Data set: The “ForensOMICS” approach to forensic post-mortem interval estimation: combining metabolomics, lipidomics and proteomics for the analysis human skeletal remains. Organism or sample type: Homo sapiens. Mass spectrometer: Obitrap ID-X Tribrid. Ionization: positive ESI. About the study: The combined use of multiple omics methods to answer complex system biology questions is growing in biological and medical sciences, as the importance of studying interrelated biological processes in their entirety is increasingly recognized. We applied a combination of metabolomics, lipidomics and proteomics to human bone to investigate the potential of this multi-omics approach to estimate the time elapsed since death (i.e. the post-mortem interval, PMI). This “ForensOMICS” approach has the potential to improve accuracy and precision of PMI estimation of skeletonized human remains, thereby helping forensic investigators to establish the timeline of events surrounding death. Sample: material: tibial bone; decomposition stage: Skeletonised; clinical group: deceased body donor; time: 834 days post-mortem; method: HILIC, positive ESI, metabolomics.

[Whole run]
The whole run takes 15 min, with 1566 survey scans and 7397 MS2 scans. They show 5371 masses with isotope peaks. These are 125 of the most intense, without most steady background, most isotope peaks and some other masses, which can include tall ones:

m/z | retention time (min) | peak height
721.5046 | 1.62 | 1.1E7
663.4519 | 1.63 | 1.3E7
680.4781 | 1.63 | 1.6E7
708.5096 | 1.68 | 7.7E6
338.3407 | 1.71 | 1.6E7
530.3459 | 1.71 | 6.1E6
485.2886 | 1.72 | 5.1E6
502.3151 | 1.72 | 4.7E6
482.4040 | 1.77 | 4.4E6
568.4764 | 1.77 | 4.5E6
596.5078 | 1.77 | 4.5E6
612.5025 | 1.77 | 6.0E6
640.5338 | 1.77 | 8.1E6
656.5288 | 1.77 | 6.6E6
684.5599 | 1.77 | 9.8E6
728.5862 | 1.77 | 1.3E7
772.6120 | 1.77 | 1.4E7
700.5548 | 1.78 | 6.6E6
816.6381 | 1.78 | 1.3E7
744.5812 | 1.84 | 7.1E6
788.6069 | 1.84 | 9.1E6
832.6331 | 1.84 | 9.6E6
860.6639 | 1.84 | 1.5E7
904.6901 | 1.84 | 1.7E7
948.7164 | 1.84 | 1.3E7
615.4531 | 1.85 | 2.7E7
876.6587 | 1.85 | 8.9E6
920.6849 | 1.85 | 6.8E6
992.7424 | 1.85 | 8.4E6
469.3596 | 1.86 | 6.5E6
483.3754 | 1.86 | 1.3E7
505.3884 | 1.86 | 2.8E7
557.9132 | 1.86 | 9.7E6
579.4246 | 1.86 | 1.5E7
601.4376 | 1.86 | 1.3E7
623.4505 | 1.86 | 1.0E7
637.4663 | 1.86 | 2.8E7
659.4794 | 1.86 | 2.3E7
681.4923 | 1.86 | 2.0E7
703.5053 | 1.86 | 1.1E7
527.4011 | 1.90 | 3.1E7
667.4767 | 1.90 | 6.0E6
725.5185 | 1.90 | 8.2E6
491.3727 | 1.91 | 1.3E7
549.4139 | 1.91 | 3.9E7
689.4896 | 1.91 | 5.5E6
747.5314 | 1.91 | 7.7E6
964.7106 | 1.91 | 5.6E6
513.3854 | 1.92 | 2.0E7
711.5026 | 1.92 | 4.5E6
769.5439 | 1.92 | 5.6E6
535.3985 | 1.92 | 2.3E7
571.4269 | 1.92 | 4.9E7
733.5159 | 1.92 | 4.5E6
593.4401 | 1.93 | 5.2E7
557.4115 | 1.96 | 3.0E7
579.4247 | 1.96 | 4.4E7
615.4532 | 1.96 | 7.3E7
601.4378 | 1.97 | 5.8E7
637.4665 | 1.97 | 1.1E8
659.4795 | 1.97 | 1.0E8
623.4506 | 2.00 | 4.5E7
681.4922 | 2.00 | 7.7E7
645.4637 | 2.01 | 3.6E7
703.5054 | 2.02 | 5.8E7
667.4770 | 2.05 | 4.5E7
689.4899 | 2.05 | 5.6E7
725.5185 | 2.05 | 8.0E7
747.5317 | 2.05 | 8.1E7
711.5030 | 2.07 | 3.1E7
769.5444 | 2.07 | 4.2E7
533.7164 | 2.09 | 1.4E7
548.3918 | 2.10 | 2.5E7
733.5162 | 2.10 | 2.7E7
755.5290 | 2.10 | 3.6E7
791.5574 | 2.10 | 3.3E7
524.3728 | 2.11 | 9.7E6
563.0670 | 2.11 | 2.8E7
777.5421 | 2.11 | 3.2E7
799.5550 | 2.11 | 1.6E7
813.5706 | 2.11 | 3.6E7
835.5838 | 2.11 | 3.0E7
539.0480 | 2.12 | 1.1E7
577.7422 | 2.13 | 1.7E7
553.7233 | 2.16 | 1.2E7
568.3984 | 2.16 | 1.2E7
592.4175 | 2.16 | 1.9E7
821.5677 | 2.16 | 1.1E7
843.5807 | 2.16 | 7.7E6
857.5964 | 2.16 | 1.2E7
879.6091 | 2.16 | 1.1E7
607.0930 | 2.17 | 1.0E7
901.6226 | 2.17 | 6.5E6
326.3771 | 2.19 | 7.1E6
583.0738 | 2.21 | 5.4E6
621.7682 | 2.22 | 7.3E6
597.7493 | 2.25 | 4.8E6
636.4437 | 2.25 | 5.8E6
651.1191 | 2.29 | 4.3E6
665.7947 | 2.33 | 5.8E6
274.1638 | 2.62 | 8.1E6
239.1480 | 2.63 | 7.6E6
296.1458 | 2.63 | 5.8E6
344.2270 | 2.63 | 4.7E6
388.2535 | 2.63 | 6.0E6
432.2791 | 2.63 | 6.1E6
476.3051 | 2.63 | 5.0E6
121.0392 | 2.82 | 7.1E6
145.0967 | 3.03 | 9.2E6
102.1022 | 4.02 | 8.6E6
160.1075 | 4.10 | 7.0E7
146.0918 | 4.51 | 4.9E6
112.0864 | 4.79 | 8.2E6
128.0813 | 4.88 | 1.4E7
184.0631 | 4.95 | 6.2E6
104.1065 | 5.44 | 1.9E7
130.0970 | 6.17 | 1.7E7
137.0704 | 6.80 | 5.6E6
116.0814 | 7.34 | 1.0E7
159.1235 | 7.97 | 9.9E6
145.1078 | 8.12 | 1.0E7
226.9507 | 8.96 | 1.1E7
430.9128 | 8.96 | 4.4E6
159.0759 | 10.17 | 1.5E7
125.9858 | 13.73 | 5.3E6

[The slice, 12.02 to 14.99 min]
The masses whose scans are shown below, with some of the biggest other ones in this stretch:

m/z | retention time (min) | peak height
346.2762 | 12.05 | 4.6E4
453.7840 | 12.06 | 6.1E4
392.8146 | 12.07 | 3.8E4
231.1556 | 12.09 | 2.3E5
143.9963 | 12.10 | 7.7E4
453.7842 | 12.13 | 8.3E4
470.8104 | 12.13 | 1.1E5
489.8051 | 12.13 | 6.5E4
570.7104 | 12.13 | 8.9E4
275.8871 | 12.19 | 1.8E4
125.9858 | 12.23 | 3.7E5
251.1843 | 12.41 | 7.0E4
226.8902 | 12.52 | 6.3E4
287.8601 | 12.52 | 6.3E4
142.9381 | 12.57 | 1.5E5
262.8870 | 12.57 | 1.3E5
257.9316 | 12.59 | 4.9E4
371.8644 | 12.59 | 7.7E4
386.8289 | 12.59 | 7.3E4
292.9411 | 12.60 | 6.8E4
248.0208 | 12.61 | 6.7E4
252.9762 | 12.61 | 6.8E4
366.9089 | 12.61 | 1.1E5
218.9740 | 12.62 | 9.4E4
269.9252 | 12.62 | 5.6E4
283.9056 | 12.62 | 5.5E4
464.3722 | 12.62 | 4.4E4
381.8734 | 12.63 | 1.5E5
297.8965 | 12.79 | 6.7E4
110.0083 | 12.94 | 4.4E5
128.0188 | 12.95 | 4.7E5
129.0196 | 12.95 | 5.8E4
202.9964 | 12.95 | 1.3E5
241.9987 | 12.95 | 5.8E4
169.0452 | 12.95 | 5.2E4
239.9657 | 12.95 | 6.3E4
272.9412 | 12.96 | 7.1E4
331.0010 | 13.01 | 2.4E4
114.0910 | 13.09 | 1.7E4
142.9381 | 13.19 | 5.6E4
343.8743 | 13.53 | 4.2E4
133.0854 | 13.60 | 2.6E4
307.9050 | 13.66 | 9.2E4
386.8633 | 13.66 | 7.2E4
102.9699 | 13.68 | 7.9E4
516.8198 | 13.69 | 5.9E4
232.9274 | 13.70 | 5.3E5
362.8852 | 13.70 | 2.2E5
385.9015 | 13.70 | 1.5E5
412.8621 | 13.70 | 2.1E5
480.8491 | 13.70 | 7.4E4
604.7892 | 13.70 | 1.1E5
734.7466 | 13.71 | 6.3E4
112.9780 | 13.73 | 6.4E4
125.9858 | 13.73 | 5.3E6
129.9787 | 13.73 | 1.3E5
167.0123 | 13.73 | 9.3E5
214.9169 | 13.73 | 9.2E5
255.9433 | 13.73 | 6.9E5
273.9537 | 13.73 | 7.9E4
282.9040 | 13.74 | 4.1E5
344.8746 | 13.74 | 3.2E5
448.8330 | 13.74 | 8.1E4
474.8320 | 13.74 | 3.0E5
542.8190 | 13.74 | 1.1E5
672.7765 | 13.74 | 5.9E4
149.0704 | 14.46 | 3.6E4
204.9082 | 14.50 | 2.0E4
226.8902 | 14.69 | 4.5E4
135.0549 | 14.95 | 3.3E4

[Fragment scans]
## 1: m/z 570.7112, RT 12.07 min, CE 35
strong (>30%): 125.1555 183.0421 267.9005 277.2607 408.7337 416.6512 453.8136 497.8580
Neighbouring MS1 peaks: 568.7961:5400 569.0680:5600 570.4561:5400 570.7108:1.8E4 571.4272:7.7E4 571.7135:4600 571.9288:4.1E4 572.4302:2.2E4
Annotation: Reads as inorganic or metal-containing ion.

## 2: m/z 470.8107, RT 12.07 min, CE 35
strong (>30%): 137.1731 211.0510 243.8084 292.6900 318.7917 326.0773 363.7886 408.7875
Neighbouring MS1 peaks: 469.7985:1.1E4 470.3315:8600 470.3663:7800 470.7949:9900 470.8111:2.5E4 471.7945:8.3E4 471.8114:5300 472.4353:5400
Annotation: Reads as inorganic or metal-containing ion. The spectrum may be mixed.

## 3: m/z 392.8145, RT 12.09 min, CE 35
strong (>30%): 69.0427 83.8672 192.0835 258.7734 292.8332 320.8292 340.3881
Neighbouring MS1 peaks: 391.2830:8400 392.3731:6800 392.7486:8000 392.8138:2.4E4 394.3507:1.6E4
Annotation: Reads as inorganic or metal-containing ion.

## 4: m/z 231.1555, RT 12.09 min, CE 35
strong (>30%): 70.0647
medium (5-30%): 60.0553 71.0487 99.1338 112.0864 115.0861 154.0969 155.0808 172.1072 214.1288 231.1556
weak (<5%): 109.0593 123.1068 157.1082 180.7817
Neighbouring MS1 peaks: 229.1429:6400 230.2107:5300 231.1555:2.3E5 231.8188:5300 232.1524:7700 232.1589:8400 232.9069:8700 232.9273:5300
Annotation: Peaks explained: 214.1288 C8H16N5O2+, 71.0487 C4H7O+, 70.0647 C4H8N+. Ion C8H19N6O2+, likely [M+H]+ of C8H18N6O2; structure open. Likely class: Carboxylic acids and derivatives.
Structure candidates for C8H18N6O2 [M+H]+, most likely first: NC(=O)CNC(=O)C(N)CCCN=C(N)N (0.16); not listed (0.84)

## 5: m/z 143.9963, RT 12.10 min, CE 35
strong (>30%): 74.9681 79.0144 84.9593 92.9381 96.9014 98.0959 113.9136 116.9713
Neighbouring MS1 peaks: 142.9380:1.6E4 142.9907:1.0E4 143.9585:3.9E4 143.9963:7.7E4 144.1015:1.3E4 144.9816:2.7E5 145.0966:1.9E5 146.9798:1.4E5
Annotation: Reads as inorganic or metal-containing ion.

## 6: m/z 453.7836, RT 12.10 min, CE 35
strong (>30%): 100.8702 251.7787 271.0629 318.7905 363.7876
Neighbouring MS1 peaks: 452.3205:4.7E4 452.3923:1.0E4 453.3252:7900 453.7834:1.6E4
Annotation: Reads as inorganic or metal-containing ion.

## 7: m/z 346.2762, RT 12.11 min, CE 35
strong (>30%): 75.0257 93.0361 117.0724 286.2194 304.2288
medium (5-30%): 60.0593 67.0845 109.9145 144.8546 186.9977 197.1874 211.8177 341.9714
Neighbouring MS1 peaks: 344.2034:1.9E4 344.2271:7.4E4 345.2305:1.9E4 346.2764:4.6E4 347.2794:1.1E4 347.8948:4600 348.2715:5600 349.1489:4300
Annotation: Precursor loses C3H6 to 304.2288. Tentative formulas, best first: C19H40NO2S+ 0.22. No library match.

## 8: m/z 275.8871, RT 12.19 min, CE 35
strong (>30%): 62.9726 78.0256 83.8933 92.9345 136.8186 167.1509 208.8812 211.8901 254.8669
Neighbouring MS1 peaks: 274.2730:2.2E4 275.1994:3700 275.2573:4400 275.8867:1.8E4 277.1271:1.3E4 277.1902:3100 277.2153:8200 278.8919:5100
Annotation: Reads as inorganic or metal-containing ion.

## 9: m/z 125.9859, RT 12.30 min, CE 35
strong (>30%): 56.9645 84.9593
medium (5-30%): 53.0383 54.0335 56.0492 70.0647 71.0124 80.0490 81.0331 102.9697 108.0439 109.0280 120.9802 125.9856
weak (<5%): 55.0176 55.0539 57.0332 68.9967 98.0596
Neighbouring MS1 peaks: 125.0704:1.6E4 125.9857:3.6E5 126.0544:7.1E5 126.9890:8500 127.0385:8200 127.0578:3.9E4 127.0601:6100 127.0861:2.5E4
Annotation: Reads as calcium adduct ion (CaC3H4NO2+). The spectrum may be mixed.

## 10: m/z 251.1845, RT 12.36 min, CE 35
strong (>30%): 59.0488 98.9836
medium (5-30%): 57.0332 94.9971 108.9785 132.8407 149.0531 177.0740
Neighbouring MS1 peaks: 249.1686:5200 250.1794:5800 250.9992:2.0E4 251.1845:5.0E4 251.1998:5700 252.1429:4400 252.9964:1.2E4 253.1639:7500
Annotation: Fragments: 59.0488 C3H7O+, 57.0332 C3H5O+. Ion C12H27O5+, likely [M+H]+ of C12H26O5; structure open. Likely class: Organooxygen compounds.
Structure candidates for C12H26O5 [M+H]+, most likely first: Tetrapropylene glycol, CC(O)COC(C)COC(C)COC(C)CO (0.46); 3-[3-[3-(3-hydroxypropoxy)propoxy]propoxy]propan-1-ol, OCCCOCCCOCCCOCCCO (0.10); CC(O)COCC(C)OC(C)COCC(C)O (0.06); CC(O)COC(C)COCC(C)OCC(C)O (0.06); 1-[2-[2-(2-hydroxypropoxy)propoxy]propoxy]propan-2-ol, CC(O)COCC(C)OCC(C)OCC(C)O (0.06); not listed (0.26)

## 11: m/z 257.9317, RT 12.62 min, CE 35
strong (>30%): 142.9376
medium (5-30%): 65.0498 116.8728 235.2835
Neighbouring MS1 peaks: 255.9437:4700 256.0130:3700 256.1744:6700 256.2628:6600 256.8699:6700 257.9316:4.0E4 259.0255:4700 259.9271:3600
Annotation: Reads as inorganic or metal-containing ion.

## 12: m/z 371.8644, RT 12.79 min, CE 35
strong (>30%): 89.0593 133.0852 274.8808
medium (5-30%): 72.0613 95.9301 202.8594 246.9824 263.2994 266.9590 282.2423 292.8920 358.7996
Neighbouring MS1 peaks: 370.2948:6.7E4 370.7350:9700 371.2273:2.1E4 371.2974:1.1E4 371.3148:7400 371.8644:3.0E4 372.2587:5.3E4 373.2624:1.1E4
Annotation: No formula scored well. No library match. The spectrum may be mixed.

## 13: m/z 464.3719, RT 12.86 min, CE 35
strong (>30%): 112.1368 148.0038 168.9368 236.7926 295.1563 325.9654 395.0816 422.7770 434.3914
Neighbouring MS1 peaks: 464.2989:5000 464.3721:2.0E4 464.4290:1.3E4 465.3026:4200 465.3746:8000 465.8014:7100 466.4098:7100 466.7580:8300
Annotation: Best ion formula, uncertain: C28H50NO4+. Much of the strong signal is not assigned to this ion.

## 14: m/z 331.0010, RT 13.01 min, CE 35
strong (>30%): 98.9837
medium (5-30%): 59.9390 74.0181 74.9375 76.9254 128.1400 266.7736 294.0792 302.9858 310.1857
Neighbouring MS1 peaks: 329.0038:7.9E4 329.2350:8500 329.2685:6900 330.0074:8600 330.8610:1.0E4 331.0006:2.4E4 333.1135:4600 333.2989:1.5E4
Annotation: Reads as inorganic or metal-containing ion.

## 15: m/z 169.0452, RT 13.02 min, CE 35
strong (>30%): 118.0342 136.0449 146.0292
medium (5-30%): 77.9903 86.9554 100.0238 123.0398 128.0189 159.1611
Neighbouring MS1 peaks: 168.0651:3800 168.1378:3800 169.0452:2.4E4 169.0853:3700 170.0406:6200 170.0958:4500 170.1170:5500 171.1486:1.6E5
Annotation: Reads as magnesium adduct ion (MgC5H9N2O3+).

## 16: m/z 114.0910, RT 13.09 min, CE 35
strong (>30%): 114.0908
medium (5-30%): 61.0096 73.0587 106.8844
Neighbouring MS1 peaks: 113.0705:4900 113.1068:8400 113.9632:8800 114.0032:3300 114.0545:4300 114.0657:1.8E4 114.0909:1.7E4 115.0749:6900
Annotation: Best ion formula, uncertain: C6H12NO+. The spectrum may be mixed.

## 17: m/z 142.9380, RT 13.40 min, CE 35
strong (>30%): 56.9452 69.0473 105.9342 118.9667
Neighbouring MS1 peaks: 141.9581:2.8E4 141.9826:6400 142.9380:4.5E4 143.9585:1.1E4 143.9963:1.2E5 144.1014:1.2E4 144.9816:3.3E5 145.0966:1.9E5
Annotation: Reads as inorganic or metal-containing ion.

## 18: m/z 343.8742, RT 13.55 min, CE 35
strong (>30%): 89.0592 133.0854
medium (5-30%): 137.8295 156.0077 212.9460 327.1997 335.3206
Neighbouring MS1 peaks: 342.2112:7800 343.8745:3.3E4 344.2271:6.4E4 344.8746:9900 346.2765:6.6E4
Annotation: No formula scored well. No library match. The spectrum may be mixed.

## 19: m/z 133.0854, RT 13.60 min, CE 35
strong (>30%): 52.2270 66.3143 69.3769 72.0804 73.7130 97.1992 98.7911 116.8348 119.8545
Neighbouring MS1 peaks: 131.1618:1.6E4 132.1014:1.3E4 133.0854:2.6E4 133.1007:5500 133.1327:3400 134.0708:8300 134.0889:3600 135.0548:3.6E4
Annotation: The ion is C6H13O3+. This scan alone may not settle the call. Much of the strong signal is not assigned to this ion.

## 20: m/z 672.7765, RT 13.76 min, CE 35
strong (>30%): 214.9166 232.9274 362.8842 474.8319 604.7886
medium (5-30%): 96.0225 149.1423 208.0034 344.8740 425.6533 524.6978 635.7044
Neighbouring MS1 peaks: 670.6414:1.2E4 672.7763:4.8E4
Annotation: Reads as inorganic or metal-containing ion.

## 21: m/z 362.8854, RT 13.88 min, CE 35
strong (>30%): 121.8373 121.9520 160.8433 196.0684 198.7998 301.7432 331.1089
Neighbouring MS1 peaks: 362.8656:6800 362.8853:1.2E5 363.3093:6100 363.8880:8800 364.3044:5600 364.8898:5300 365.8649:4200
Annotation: Reads as inorganic or metal-containing ion.

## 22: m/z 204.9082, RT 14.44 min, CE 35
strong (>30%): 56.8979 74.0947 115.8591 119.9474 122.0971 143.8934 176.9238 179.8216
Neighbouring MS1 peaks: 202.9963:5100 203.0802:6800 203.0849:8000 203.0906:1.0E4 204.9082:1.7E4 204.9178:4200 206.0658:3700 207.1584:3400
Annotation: Reads as inorganic or metal-containing ion.

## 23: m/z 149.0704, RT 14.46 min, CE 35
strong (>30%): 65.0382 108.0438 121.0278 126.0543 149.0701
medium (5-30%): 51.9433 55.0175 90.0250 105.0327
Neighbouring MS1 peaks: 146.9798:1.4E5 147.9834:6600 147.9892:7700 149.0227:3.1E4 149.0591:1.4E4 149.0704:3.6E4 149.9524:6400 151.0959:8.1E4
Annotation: Assigned product ions: 108.0438 C6H6NO+, 105.0327 C7H5O+, 65.0382 C5H5+, 55.0175 C3H3O+. Best ion formula, uncertain: C8H9N2O+. The spectrum may be mixed.

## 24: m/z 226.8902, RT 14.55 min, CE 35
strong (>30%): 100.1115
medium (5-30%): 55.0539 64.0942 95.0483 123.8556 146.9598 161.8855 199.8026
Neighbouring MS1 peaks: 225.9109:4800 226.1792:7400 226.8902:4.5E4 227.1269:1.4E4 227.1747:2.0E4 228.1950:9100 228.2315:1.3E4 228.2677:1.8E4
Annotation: No formula scored well. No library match.

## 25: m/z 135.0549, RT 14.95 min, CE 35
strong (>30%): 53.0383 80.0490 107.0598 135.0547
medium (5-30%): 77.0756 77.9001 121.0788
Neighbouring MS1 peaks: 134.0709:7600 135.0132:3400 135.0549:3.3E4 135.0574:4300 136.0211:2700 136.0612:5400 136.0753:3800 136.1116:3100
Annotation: Assigned ions: 107.0598 C6H7N2+, 80.0490 C5H6N+, 53.0383 C4H5+. The ion is C7H7N2O+.

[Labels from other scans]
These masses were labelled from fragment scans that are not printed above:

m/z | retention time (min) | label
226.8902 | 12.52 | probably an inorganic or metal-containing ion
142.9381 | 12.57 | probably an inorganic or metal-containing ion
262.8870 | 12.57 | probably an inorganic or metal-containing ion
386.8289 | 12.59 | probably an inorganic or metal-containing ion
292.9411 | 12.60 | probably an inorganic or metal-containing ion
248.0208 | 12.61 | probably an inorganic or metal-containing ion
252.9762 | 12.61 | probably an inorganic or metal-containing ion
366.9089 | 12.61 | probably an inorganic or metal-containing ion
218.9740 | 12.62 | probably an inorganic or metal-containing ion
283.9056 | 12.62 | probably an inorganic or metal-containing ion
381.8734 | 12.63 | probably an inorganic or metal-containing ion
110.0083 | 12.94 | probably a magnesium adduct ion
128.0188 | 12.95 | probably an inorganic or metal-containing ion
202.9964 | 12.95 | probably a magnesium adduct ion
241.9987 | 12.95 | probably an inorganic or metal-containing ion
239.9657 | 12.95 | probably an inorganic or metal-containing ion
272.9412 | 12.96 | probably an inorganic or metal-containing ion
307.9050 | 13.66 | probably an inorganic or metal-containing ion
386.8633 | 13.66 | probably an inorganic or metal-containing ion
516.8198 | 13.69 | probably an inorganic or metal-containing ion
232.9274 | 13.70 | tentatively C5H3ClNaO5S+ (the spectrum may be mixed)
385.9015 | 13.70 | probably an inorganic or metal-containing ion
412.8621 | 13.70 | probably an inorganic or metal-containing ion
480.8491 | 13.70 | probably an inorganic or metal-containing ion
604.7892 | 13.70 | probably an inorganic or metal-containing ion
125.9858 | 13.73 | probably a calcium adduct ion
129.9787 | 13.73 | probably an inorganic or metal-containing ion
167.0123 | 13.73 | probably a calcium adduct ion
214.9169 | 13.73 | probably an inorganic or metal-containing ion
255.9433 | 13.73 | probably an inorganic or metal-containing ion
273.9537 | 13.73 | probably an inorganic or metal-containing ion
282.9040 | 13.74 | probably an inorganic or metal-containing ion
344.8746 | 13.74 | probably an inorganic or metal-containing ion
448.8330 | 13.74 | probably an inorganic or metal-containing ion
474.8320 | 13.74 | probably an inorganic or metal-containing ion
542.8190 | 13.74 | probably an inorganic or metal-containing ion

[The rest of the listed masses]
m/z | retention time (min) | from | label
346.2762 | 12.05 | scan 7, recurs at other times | unknown (perhaps background, or a peak's tail)
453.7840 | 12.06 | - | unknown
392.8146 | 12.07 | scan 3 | probably an inorganic or metal-containing ion
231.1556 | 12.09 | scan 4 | probably C8H18N6O2 [M+H]+
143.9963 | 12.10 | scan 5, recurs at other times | probably an inorganic or metal-containing ion (perhaps background, or a peak's tail)
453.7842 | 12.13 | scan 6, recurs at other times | probably an inorganic or metal-containing ion (perhaps background, or a peak's tail)
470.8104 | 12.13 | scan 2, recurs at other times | probably an inorganic or metal-containing ion (perhaps background, or a peak's tail)
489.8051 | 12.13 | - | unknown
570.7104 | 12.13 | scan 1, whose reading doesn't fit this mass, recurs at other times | unknown (perhaps background, or a peak's tail)
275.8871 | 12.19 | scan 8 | probably an inorganic or metal-containing ion
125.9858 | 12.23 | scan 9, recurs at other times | probably a calcium adduct ion (perhaps background, or a peak's tail)
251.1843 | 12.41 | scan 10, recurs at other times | probably C12H26O5 [M+H]+ (perhaps background, or a peak's tail)
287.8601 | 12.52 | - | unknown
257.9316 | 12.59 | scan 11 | probably an inorganic or metal-containing ion
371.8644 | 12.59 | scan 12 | unknown
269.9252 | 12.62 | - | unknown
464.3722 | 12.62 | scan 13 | tentatively C28H50NO4+ (the spectrum may be mixed)
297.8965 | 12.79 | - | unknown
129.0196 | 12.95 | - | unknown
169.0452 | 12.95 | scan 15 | probably a magnesium adduct ion
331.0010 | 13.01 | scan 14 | probably an inorganic or metal-containing ion
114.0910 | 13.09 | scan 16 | tentatively C6H12NO+ (the spectrum may be mixed)
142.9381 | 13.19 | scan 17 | probably an inorganic or metal-containing ion
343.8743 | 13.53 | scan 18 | unknown
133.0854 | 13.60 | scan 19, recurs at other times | probably C6H13O3+ (the spectrum may be mixed) (perhaps background, or a peak's tail)
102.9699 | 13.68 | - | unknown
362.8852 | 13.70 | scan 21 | probably an inorganic or metal-containing ion
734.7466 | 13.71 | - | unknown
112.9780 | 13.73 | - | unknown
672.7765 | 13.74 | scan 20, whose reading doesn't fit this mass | unknown
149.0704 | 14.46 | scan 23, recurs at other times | tentatively C8H9N2O+ (the spectrum may be mixed) (perhaps background, or a peak's tail)
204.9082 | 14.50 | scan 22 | probably an inorganic or metal-containing ion
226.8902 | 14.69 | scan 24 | unknown
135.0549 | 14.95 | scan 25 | C7H7N2O+